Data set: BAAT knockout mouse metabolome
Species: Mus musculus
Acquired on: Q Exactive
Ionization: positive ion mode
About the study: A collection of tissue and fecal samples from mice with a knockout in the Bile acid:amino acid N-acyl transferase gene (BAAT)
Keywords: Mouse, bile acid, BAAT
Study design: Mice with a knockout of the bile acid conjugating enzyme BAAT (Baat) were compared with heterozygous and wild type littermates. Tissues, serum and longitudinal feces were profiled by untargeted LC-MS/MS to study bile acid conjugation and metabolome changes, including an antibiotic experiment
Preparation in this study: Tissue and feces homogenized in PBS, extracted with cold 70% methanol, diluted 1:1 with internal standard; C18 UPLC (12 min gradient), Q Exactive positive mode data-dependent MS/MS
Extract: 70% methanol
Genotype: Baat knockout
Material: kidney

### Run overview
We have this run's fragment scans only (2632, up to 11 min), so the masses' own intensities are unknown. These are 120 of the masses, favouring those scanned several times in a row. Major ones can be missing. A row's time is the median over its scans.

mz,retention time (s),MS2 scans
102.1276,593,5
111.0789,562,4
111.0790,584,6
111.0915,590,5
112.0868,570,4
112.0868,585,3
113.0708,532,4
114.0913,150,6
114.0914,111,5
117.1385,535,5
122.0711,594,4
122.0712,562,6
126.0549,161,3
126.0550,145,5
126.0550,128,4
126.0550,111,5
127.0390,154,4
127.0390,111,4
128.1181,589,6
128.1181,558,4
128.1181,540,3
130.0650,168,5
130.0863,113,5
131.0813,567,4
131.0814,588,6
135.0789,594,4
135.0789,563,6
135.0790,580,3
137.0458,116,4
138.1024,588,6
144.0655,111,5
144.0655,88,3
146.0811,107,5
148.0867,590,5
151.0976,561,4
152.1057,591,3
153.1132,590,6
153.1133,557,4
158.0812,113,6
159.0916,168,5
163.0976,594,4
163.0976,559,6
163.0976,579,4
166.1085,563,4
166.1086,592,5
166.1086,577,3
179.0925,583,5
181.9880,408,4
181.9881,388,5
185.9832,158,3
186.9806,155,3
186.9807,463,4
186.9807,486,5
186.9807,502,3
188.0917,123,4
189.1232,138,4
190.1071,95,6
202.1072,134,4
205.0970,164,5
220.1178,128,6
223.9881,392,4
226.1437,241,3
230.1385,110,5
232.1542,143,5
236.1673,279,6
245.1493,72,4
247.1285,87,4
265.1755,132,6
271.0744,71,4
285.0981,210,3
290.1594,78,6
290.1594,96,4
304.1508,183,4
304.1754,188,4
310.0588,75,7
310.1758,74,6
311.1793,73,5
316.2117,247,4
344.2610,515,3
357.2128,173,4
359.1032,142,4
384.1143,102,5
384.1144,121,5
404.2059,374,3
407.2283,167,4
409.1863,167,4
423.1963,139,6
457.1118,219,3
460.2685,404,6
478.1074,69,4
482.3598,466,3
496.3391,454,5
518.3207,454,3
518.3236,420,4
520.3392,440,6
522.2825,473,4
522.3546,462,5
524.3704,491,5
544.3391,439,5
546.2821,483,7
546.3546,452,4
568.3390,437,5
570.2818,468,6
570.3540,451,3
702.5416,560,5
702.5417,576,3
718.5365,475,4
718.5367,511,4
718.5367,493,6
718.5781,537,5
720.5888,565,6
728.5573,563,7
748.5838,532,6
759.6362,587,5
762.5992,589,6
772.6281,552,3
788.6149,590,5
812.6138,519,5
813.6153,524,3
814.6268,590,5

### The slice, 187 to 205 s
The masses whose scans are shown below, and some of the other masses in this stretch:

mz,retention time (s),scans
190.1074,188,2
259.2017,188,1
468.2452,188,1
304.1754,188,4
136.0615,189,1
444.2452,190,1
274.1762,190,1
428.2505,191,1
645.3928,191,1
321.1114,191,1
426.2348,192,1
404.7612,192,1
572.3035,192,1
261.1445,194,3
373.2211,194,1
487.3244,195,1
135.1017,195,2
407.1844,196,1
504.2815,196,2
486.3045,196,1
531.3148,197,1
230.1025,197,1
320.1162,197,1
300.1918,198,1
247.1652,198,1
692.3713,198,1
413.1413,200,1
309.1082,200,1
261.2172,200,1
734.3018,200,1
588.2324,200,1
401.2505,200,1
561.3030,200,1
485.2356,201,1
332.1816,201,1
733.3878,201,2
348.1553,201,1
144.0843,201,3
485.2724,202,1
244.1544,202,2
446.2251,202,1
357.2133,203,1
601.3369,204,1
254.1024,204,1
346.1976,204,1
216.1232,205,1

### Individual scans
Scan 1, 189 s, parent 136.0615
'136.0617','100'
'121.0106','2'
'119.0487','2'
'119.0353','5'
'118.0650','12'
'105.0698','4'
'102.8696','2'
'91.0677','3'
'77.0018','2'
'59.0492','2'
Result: Best ion formula, uncertain: C5H6N5+.

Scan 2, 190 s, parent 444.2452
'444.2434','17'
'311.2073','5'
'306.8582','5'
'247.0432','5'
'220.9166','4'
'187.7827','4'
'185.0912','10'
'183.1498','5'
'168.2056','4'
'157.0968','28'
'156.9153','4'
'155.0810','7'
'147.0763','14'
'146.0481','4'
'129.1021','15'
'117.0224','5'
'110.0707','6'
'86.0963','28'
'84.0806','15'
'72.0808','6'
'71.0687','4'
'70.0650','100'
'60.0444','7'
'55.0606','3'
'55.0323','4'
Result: Best ion formula, uncertain: C19H34N5O7+. Another ion of the same compound would help confirm this.
Fragment ions:
  444.2434 C19H34N5O7+ precursor
  311.2073 C15H27N4O3+
  185.0912 C8H13N2O3+
  183.1498 C10H19N2O+
  157.0968 C7H13N2O2+
  155.0810 C7H11N2O2+
  147.0763 C5H11N2O3+
  129.1021 C6H13N2O+
  110.0707 C5H8N3+
  86.0963 C5H12N+
  84.0806 C5H10N+
  72.0808 C4H10N+
  70.0650 C4H8N+
  60.0444 C2H6NO+

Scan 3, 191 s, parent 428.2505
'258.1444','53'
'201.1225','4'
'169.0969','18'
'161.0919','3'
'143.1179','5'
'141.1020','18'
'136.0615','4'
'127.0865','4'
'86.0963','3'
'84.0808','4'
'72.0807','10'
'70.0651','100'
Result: Ion C19H34N5O6+, likely [M+H]+ of C19H33N5O6; structure open.
Fragment ions:
  258.1444 C11H20N3O4+
  169.0969 C8H13N2O2+
  143.1179 C7H15N2O+
  141.1020 C7H13N2O+
  136.0615 C5H6N5+
  72.0807 C4H10N+
  70.0651 C4H8N+
Candidates for C19H33N5O6 [M+H]+, with the chance of each:
  10% CC(N)C(=O)NC(C(=O)N1CCCC1C(=O)NC(C)C(=O)NC(C)C(=O)O)C(C)C (in silico)
  90% other

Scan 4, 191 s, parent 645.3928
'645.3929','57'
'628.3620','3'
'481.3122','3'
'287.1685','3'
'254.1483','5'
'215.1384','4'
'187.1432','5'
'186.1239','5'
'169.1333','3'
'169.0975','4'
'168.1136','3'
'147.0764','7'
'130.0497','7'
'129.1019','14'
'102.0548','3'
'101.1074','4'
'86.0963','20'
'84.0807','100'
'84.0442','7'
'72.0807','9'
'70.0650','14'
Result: Tentatively CC(NC(=O)C(NC(=O)C(N)CCCCN)C(C)C)C(=O)NC(C(=O)NC(C(=O)NC(CCC(N)=O)C(=O)O)C(C)C)C(C)O or a related isomer (C28H52N8O9, [M+H]+).
Fragment ions:
  645.3929 C28H53N8O9+ precursor
  187.1432 C9H19N2O2+
  186.1239 C8H16N3O2+
  147.0764 C5H11N2O3+
  130.0497 C5H8NO3+
  129.1019 C6H13N2O+
  86.0963 C5H12N+
  84.0807 C5H10N+
  84.0442 C4H6NO+
  72.0807 C4H10N+
  70.0650 C4H8N+

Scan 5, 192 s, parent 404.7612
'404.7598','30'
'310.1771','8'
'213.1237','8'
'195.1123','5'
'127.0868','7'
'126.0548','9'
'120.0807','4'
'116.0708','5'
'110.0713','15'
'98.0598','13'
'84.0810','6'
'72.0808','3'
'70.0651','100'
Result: By mass alone: 127.0868 C6H11N2O+, 126.0548 C6H8NO2+, 110.0713 C5H8N3+, 98.0598 C5H8NO+, 84.0810 C5H10N+, 70.0651 C4H8N+. Possible markers: 110.0713 (histidine immonium), 70.0651 (proline immonium). Formula: undetermined. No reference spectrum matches.

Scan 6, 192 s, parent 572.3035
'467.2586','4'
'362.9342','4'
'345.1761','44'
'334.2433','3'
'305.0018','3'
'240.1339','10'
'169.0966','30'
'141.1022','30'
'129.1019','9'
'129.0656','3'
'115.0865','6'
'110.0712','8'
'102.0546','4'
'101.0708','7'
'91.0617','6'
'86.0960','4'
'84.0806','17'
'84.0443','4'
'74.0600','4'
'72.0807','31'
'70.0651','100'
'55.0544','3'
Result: Best ion formula, uncertain: C24H42N7O9+. Another ion of the same compound would help confirm this.
Fragment ions:
  345.1761 C14H25N4O6+
  240.1339 C11H18N3O3+
  169.0966 C8H13N2O2+
  141.1022 C7H13N2O+
  129.1019 C6H13N2O+
  115.0865 C5H11N2O+
  110.0712 C5H8N3+
  101.0708 C4H9N2O+
  86.0960 C5H12N+
  84.0806 C5H10N+
  74.0600 C3H8NO+
  72.0807 C4H10N+
  70.0651 C4H8N+

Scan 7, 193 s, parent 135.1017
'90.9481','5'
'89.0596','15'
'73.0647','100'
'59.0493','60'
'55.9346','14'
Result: Likely 2-(2-Ethoxyethoxy)ethanol, CCOCCOCCO (C6H14O3, [M+H]+).
Fragment ions:
  89.0596 C4H9O2+
  73.0647 C4H9O+ (*CCOCC)
  59.0493 C3H7O+
Candidates for C6H14O3 [M+H]+, with the chance of each:
  78% 2-(2-Ethoxyethoxy)ethanol, CCOCCOCCO
  22% other

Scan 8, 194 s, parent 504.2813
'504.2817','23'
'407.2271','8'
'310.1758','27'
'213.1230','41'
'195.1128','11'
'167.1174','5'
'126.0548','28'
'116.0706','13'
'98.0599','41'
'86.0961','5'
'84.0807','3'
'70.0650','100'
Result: Likely O=C(O)C1CCCN1C(=O)C1CCCN1C(=O)C1CCCN1C(=O)C1CCCN1C(=O)C1CCCN1 or a close isomer (C25H37N5O6, [M+H]+).
Fragment ions:
  504.2817 C25H38N5O6+ precursor
  407.2271 C20H31N4O5+
  310.1758 C15H24N3O4+
  213.1230 C10H17N2O3+
  195.1128 C10H15N2O2+
  167.1174 C9H15N2O+
  126.0548 C6H8NO2+
  116.0706 C5H10NO2+
  98.0599 C5H8NO+
  86.0961 C5H12N+
  70.0650 C4H8N+

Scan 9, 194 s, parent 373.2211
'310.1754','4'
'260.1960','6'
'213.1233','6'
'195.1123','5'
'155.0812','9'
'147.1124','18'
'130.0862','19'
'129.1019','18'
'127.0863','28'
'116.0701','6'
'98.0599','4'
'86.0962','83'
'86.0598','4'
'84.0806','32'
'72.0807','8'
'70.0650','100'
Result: By mass alone: 155.0812 C7H11N2O2+, 147.1124 C6H15N2O2+, 130.0862 C6H12NO2+, 129.1019 C6H13N2O+, 127.0863 C6H11N2O+, 116.0701 C5H10NO2+, 86.0962 C5H12N+, 84.0806 C5H10N+, 72.0807 C4H10N+, 70.0650 C4H8N+. Possible markers: 86.0962 (leucine or isoleucine immonium), 84.0806 (lysine or pipecolate immonium), 70.0650 (proline immonium). Formula: undetermined. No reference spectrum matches.

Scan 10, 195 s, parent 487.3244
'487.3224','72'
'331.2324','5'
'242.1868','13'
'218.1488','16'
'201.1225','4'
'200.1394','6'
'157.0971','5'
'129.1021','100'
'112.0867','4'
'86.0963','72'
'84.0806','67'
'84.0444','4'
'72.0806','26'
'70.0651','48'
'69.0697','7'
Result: Best ion formula, uncertain: C22H43N6O6+.
Fragment ions:
  487.3224 C22H43N6O6+ precursor
  331.2324 C15H31N4O4+
  242.1868 C12H24N3O2+
  218.1488 C9H20N3O3+
  200.1394 C9H18N3O2+
  157.0971 C7H13N2O2+
  129.1021 C6H13N2O+
  112.0867 C5H10N3+
  86.0963 C5H12N+
  84.0806 C5H10N+
  84.0444 C4H6NO+
  72.0806 C4H10N+
  70.0651 C4H8N+
  69.0697 C5H9+

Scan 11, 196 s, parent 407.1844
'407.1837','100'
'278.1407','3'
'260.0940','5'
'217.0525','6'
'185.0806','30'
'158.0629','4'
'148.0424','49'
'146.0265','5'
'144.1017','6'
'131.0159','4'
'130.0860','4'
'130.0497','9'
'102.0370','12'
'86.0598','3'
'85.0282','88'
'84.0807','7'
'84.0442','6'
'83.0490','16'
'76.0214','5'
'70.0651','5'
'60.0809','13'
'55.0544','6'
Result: Tentative formulas, best first: C17H31N2O7S+, score 0.52. If C17H31N2O7S+: peaks explained: 260.0940 C11H18NO4S+, 217.0525 C9H13O4S+, 185.0806 C9H13O4+, 158.0629 C7H12NOS+, 148.0424 C5H10NO2S+, 146.0265 C5H8NO2S+, 144.1017 C7H14NO2+, 131.0159 C5H7O2S+, 130.0860 C6H12NO2+, 130.0497 C5H8NO3+, 102.0370 C4H8NS+, 85.0282 C4H5O2+, 84.0807 C5H10N+, 84.0442 C4H6NO+, 83.0490 C5H7O+, 76.0214 C2H6NS+, 70.0651 C4H8N+, 60.0809 C3H10N+, 55.0544 C4H7+. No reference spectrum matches.

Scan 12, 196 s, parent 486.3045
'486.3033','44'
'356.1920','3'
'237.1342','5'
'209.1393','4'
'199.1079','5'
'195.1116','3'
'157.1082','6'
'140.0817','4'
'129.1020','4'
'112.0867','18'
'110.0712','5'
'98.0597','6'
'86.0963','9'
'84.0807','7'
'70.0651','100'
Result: Ion C21H40N7O6+, likely [M+H]+ of C21H39N7O6; structure open.
Fragment ions:
  486.3033 C21H40N7O6+ precursor
  237.1342 C11H17N4O2+
  209.1393 C10H17N4O+
  199.1079 C9H15N2O3+
  157.1082 C6H13N4O+
  129.1020 C6H13N2O+
  112.0867 C5H10N3+
  110.0712 C5H8N3+
  98.0597 C5H8NO+
  86.0963 C5H12N+
  84.0807 C5H10N+
  70.0651 C4H8N+
Candidates for C21H39N7O6 [M+H]+, with the chance of each:
  9% CCC(C)C(NC(=O)C(NC(=O)C1CCCN1C(=O)C(N)CCCNC(=N)N)C(C)O)C(=O)O (in silico)
  7% CC(C)CC(NC(=O)C(NC(=O)C1CCCN1C(=O)C(N)CCCNC(=N)N)C(C)O)C(=O)O (in silico)
  84% other

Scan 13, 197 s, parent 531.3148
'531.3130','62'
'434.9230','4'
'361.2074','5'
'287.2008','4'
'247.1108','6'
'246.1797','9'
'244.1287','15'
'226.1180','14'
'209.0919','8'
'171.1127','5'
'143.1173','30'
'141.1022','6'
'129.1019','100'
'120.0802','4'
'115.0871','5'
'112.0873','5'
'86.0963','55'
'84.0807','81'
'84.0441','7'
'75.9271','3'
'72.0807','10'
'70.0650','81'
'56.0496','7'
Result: Ion C23H43N6O8+, likely [M+H]+ of C23H42N6O8; structure open.
Fragment ions:
  531.3130 C23H43N6O8+ precursor
  361.2074 C15H29N4O6+
  247.1108 C18H15O+
  244.1287 C10H18N3O4+
  226.1180 C10H16N3O3+
  209.0919 C10H13N2O3+
  171.1127 C8H15N2O2+
  143.1173 C7H15N2O+
  141.1022 C7H13N2O+
  129.1019 C6H13N2O+
  115.0871 C5H11N2O+
  112.0873 C5H10N3+
  86.0963 C5H12N+
  84.0807 C5H10N+
  84.0441 C4H6NO+
  72.0807 C4H10N+
  70.0650 C4H8N+
  56.0496 C3H6N+
Candidates for C23H42N6O8 [M+H]+, with the chance of each:
  15% CC(C)CC(NC(=O)CN)C(=O)NC(CC(=O)O)C(=O)NC(CCCCN)C(=O)NC(C(=O)O)C(C)C (in silico)
  85% other

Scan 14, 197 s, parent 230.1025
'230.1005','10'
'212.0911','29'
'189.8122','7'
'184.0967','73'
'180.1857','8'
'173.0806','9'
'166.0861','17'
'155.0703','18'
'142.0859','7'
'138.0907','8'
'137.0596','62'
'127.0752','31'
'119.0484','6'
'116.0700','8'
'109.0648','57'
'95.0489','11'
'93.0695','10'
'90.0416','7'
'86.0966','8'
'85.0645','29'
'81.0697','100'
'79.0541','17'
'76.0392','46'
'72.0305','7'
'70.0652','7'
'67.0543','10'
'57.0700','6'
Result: Tentatively the lipid FA 8:2;O2 amide of glycine (C10H15NO5, [M+H]+).
Fragment ions:
  230.1005 C10H16NO5+ precursor
  212.0911 C10H14NO4+
  184.0967 C9H14NO3+
  173.0806 C8H13O4+
  166.0861 C9H12NO2+
  155.0703 C8H11O3+
  142.0859 C7H12NO2+
  138.0907 C8H12NO+
  137.0596 C8H9O2+
  127.0752 C7H11O2+
  119.0484 C8H7O+
  116.0700 C5H10NO2+
  109.0648 C7H9O+
  95.0489 C6H7O+
  93.0695 C7H9+
  86.0966 C5H12N+
  85.0645 C5H9O+
  81.0697 C6H9+
  79.0541 C6H7+
  76.0392 C2H6NO2+
  70.0652 C4H8N+
  67.0543 C5H7+
  57.0700 C4H9+

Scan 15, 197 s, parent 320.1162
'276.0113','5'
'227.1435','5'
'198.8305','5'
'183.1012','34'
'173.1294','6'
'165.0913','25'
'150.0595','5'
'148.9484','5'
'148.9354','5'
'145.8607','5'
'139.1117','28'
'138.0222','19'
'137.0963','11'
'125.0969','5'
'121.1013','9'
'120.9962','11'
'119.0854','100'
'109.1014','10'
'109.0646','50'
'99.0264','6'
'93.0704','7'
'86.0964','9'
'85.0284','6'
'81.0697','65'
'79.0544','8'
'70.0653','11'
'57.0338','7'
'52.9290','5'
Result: Tentative formulas, best first: C13H22NO6S+, score 0.66. If C13H22NO6S+: peaks explained: 183.1012 C10H15O3+, 165.0913 C10H13O2+, 139.1117 C9H15O+, 138.0222 C3H8NO3S+, 137.0963 C9H13O+, 125.0969 C8H13O+, 121.1013 C9H13+, 120.9962 C3H5O3S+, 119.0854 C9H11+, 109.1014 C8H13+, 109.0646 C7H9O+, 99.0264 C5H7S+, 93.0704 C7H9+, 86.0964 C5H12N+, 85.0284 C4H5O2+, 81.0697 C6H9+, 79.0544 C6H7+, 70.0653 C4H8N+, 57.0338 C3H5O+. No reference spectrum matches.

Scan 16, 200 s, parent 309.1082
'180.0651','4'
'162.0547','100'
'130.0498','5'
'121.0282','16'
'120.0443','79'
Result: Likely 2-[(4-acetamidobenzoyl)amino]pentanedioic acid, CC(=O)Nc1ccc(C(=O)NC(CCC(=O)O)C(=O)O)cc1 (C14H16N2O6, [M+H]+).
Fragment ions:
  180.0651 C9H10NO3+
  162.0547 C9H8NO2+ (*C(=O)c1ccc(NC(C)=O)cc1)
  130.0498 C5H8NO3+
  121.0282 C7H5O2+
  120.0443 C7H6NO+
Candidates for C14H16N2O6 [M+H]+, with the chance of each:
  75% 2-[(4-acetamidobenzoyl)amino]pentanedioic acid, CC(=O)Nc1ccc(C(=O)NC(CCC(=O)O)C(=O)O)cc1
  25% other

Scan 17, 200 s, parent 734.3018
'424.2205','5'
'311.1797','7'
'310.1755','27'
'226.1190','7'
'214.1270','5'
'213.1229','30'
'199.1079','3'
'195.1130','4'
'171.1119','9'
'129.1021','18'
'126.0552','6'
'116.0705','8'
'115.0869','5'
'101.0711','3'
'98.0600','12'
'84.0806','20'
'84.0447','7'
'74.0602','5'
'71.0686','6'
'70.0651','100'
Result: Best ion formula, uncertain: C29H48N7O13S+.
Fragment ions:
  424.2205 C16H34N5O6S+
  310.1755 C15H24N3O4+
  226.1190 C10H16N3O3+
  213.1229 C10H17N2O3+
  195.1130 C10H15N2O2+
  171.1119 C8H15N2O2+
  129.1021 C6H13N2O+
  126.0552 C6H8NO2+
  116.0705 C5H10NO2+
  115.0869 C5H11N2O+
  98.0600 C5H8NO+
  84.0806 C5H10N+
  84.0447 C4H6NO+
  74.0602 C3H8NO+
  70.0651 C4H8N+

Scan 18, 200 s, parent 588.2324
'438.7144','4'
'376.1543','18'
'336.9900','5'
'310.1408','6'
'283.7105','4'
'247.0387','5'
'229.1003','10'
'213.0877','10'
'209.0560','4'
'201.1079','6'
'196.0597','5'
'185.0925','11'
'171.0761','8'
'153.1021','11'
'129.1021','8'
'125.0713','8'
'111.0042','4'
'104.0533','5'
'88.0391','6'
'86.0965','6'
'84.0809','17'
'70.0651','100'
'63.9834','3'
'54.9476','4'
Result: By mass alone: 171.0761 C7H11N2O3+, 153.1021 C8H13N2O+, 129.1021 C6H13N2O+, 125.0713 C6H9N2O+, 88.0391 C3H6NO2+, 86.0965 C5H12N+, 84.0809 C5H10N+, 70.0651 C4H8N+. Possible markers: 84.0809 (lysine or pipecolate immonium), 70.0651 (proline immonium). Formula: undetermined. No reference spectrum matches.

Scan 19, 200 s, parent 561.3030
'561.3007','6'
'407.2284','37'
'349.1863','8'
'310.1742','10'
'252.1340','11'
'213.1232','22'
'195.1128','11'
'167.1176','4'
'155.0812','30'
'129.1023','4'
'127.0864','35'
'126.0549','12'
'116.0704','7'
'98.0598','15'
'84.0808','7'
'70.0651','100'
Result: Ion C27H41N6O7+, likely [M+H]+ of C27H40N6O7; structure open.
Fragment ions:
  561.3007 C27H41N6O7+ precursor
  407.2284 C20H31N4O5+
  349.1863 C17H25N4O4+
  252.1340 C12H18N3O3+
  213.1232 C10H17N2O3+
  195.1128 C10H15N2O2+
  167.1176 C9H15N2O+
  155.0812 C7H11N2O2+
  129.1023 C6H13N2O+
  127.0864 C6H11N2O+
  126.0549 C6H8NO2+
  116.0704 C5H10NO2+
  98.0598 C5H8NO+
  84.0808 C5H10N+
  70.0651 C4H8N+
Candidates for C27H40N6O7 [M+H]+, with the chance of each:
  47% NCC(=O)N1CCCC1C(=O)N1CCCC1C(=O)N1CCCC1C(=O)N1CCCC1C(=O)N1CCCC1C(=O)O
  3% O=C(NCC(=O)N1CCCC1C(=O)N1CCCC1C(=O)N1CCCC1C(=O)N1CCCC1C(=O)O)C1CCCN1 (in silico)
  50% other

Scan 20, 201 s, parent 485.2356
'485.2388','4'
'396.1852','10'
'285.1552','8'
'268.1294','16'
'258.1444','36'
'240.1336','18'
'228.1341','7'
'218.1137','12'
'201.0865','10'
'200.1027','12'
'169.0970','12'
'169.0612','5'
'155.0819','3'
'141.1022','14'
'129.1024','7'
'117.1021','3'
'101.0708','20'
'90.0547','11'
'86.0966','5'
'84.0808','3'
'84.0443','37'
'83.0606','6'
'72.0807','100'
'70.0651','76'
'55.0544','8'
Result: Best ion formula, uncertain: C23H34N4NaO6+. Another ion of the same compound would help confirm this.
Fragment ions:
  485.2388 C23H34N4NaO6+ precursor
  285.1552 C12H21N4O4+
  268.1294 C12H18N3O4+
  258.1444 C11H20N3O4+
  240.1336 C11H18N3O3+
  228.1341 C10H18N3O3+
  218.1137 C8H16N3O4+
  201.0865 C8H13N2O4+
  200.1027 C8H14N3O3+
  169.0970 C8H13N2O2+
  141.1022 C7H13N2O+
  129.1024 C6H13N2O+
  101.0708 C4H9N2O+
  90.0547 C3H8NO2+
  86.0966 C5H12N+
  84.0443 C4H6NO+
  83.0606 C4H7N2+
  72.0807 C4H10N+
  70.0651 C4H8N+
  55.0544 C4H7+

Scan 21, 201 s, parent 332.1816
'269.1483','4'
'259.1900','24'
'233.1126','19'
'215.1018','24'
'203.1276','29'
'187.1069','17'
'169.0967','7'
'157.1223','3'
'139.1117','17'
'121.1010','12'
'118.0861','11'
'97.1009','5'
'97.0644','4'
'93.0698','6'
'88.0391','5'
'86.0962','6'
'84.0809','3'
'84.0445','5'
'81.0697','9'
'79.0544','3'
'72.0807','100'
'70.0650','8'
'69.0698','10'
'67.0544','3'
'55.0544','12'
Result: Ion C14H26N3O6+, likely [M+H]+ of C14H25N3O6; structure open.
Fragment ions:
  233.1126 C9H17N2O5+
  215.1018 C9H15N2O4+
  203.1276 C10H19O4+
  187.1069 C8H15N2O3+
  169.0967 C8H13N2O2+
  139.1117 C9H15O+
  121.1010 C9H13+
  118.0861 C5H12NO2+
  97.1009 C7H13+
  97.0644 C6H9O+
  93.0698 C7H9+
  88.0391 C3H6NO2+
  86.0962 C5H12N+
  84.0445 C4H6NO+
  81.0697 C6H9+
  72.0807 C4H10N+
  70.0650 C4H8N+
  69.0698 C5H9+
  55.0544 C4H7+
Candidates for C14H25N3O6 [M+H]+, with the chance of each:
  18% Val-Asp-Val, CC(C)C(N)C(=O)NC(CC(=O)O)C(=O)NC(C(=O)O)C(C)C
  82% other

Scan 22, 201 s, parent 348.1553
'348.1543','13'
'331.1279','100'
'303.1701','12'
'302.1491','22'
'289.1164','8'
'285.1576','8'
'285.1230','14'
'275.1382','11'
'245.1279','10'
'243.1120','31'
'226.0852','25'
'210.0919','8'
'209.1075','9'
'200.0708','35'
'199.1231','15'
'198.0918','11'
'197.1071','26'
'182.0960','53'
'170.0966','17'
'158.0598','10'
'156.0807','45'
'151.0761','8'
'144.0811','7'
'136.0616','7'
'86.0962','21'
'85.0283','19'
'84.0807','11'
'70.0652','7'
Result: Level 4: C17H21N3O5 | [M+H]+.
Fragment ions:
  348.1543 C17H22N3O5+ precursor
  331.1279 C17H19N2O5+
  302.1491 C16H20N3O3+
  285.1230 C16H17N2O3+
  275.1382 C15H19N2O3+
  245.1279 C14H17N2O2+
  243.1120 C14H15N2O2+
  226.0852 C14H12NO2+
  210.0919 C14H12NO+
  209.1075 C14H13N2+
  200.0708 C12H10NO2+
  199.1231 C13H15N2+
  198.0918 C13H12NO+
  197.1071 C13H13N2+
  182.0960 C13H12N+
  170.0966 C12H12N+
  158.0598 C10H8NO+
  156.0807 C11H10N+
  151.0761 C9H11O2+
  144.0811 C10H10N+
  86.0962 C5H12N+
  85.0283 C4H5O2+
  84.0807 C5H10N+
  70.0652 C4H8N+

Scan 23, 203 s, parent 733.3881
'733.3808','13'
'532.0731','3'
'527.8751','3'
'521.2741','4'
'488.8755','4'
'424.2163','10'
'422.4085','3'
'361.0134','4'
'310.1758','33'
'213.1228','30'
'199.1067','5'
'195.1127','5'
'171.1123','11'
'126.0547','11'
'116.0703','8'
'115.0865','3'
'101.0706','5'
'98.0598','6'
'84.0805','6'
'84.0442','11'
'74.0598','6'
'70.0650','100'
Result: Best ion formula, uncertain: C34H53N8O10+.
Fragment ions:
  733.3808 C34H53N8O10+ precursor
  424.2163 C18H34NO10+
  310.1758 C15H24N3O4+
  213.1228 C10H17N2O3+
  199.1067 C9H15N2O3+
  195.1127 C10H15N2O2+
  171.1123 C8H15N2O2+
  126.0547 C6H8NO2+
  116.0703 C5H10NO2+
  101.0706 C4H9N2O+
  98.0598 C5H8NO+
  84.0805 C5H10N+
  84.0442 C4H6NO+
  74.0598 C3H8NO+
  70.0650 C4H8N+

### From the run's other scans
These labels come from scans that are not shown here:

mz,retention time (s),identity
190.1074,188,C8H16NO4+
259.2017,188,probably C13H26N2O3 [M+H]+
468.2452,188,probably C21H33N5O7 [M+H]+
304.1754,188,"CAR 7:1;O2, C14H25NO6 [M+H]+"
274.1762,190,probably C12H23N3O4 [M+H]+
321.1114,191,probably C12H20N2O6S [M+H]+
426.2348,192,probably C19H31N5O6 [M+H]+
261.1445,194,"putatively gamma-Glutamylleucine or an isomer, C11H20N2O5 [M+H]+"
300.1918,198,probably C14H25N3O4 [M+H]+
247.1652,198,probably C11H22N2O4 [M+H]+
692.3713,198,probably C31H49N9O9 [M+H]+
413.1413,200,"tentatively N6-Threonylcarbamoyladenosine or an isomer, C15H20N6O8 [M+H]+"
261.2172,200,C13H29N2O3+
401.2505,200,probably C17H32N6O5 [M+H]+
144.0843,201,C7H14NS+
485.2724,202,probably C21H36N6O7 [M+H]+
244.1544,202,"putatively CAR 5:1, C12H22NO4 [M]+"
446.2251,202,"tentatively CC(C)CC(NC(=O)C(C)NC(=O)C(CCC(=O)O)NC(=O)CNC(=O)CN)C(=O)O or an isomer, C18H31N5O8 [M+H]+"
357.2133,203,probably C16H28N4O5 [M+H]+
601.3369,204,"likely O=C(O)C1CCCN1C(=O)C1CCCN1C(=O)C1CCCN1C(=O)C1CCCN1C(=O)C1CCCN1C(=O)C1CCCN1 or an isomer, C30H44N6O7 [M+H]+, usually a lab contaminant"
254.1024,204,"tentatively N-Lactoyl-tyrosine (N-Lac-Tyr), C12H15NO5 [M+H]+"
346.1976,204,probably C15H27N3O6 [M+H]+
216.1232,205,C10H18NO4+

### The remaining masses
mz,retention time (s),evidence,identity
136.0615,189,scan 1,tentatively C5H6N5+
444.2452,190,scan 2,tentatively C19H34N5O7+
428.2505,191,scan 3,probably C19H33N5O6 [M+H]+
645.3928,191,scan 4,"tentatively CC(NC(=O)C(NC(=O)C(N)CCCCN)C(C)C)C(=O)NC(C(=O)NC(C(=O)NC(CCC(N)=O)C(=O)O)C(C)C)C(C)O or an isomer, C28H52N8O9 [M+H]+"
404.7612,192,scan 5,not assigned
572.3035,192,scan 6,tentatively C24H42N7O9+
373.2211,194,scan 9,not assigned
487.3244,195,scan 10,tentatively C22H43N6O6+
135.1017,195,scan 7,"likely 2-(2-Ethoxyethoxy)ethanol, C6H14O3 [M+H]+, usually a lab contaminant"
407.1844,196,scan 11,not assigned
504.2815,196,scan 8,"likely O=C(O)C1CCCN1C(=O)C1CCCN1C(=O)C1CCCN1C(=O)C1CCCN1C(=O)C1CCCN1 or an isomer, C25H37N5O6 [M+H]+"
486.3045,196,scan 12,probably C21H39N7O6 [M+H]+
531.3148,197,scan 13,probably C23H42N6O8 [M+H]+
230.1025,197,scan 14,"tentatively FA 8:2;O2 amide of glycine, C10H15NO5 [M+H]+"
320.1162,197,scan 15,not assigned
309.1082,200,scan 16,"likely 2-[(4-acetamidobenzoyl)amino]pentanedioic acid, C14H16N2O6 [M+H]+"
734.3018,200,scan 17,tentatively C29H48N7O13S+
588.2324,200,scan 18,not assigned
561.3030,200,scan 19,probably C27H40N6O7 [M+H]+
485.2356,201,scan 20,tentatively C23H34N4NaO6+
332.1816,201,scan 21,probably C14H25N3O6 [M+H]+
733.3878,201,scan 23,tentatively C34H53N8O10+
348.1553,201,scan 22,probably C17H21N3O5 [M+H]+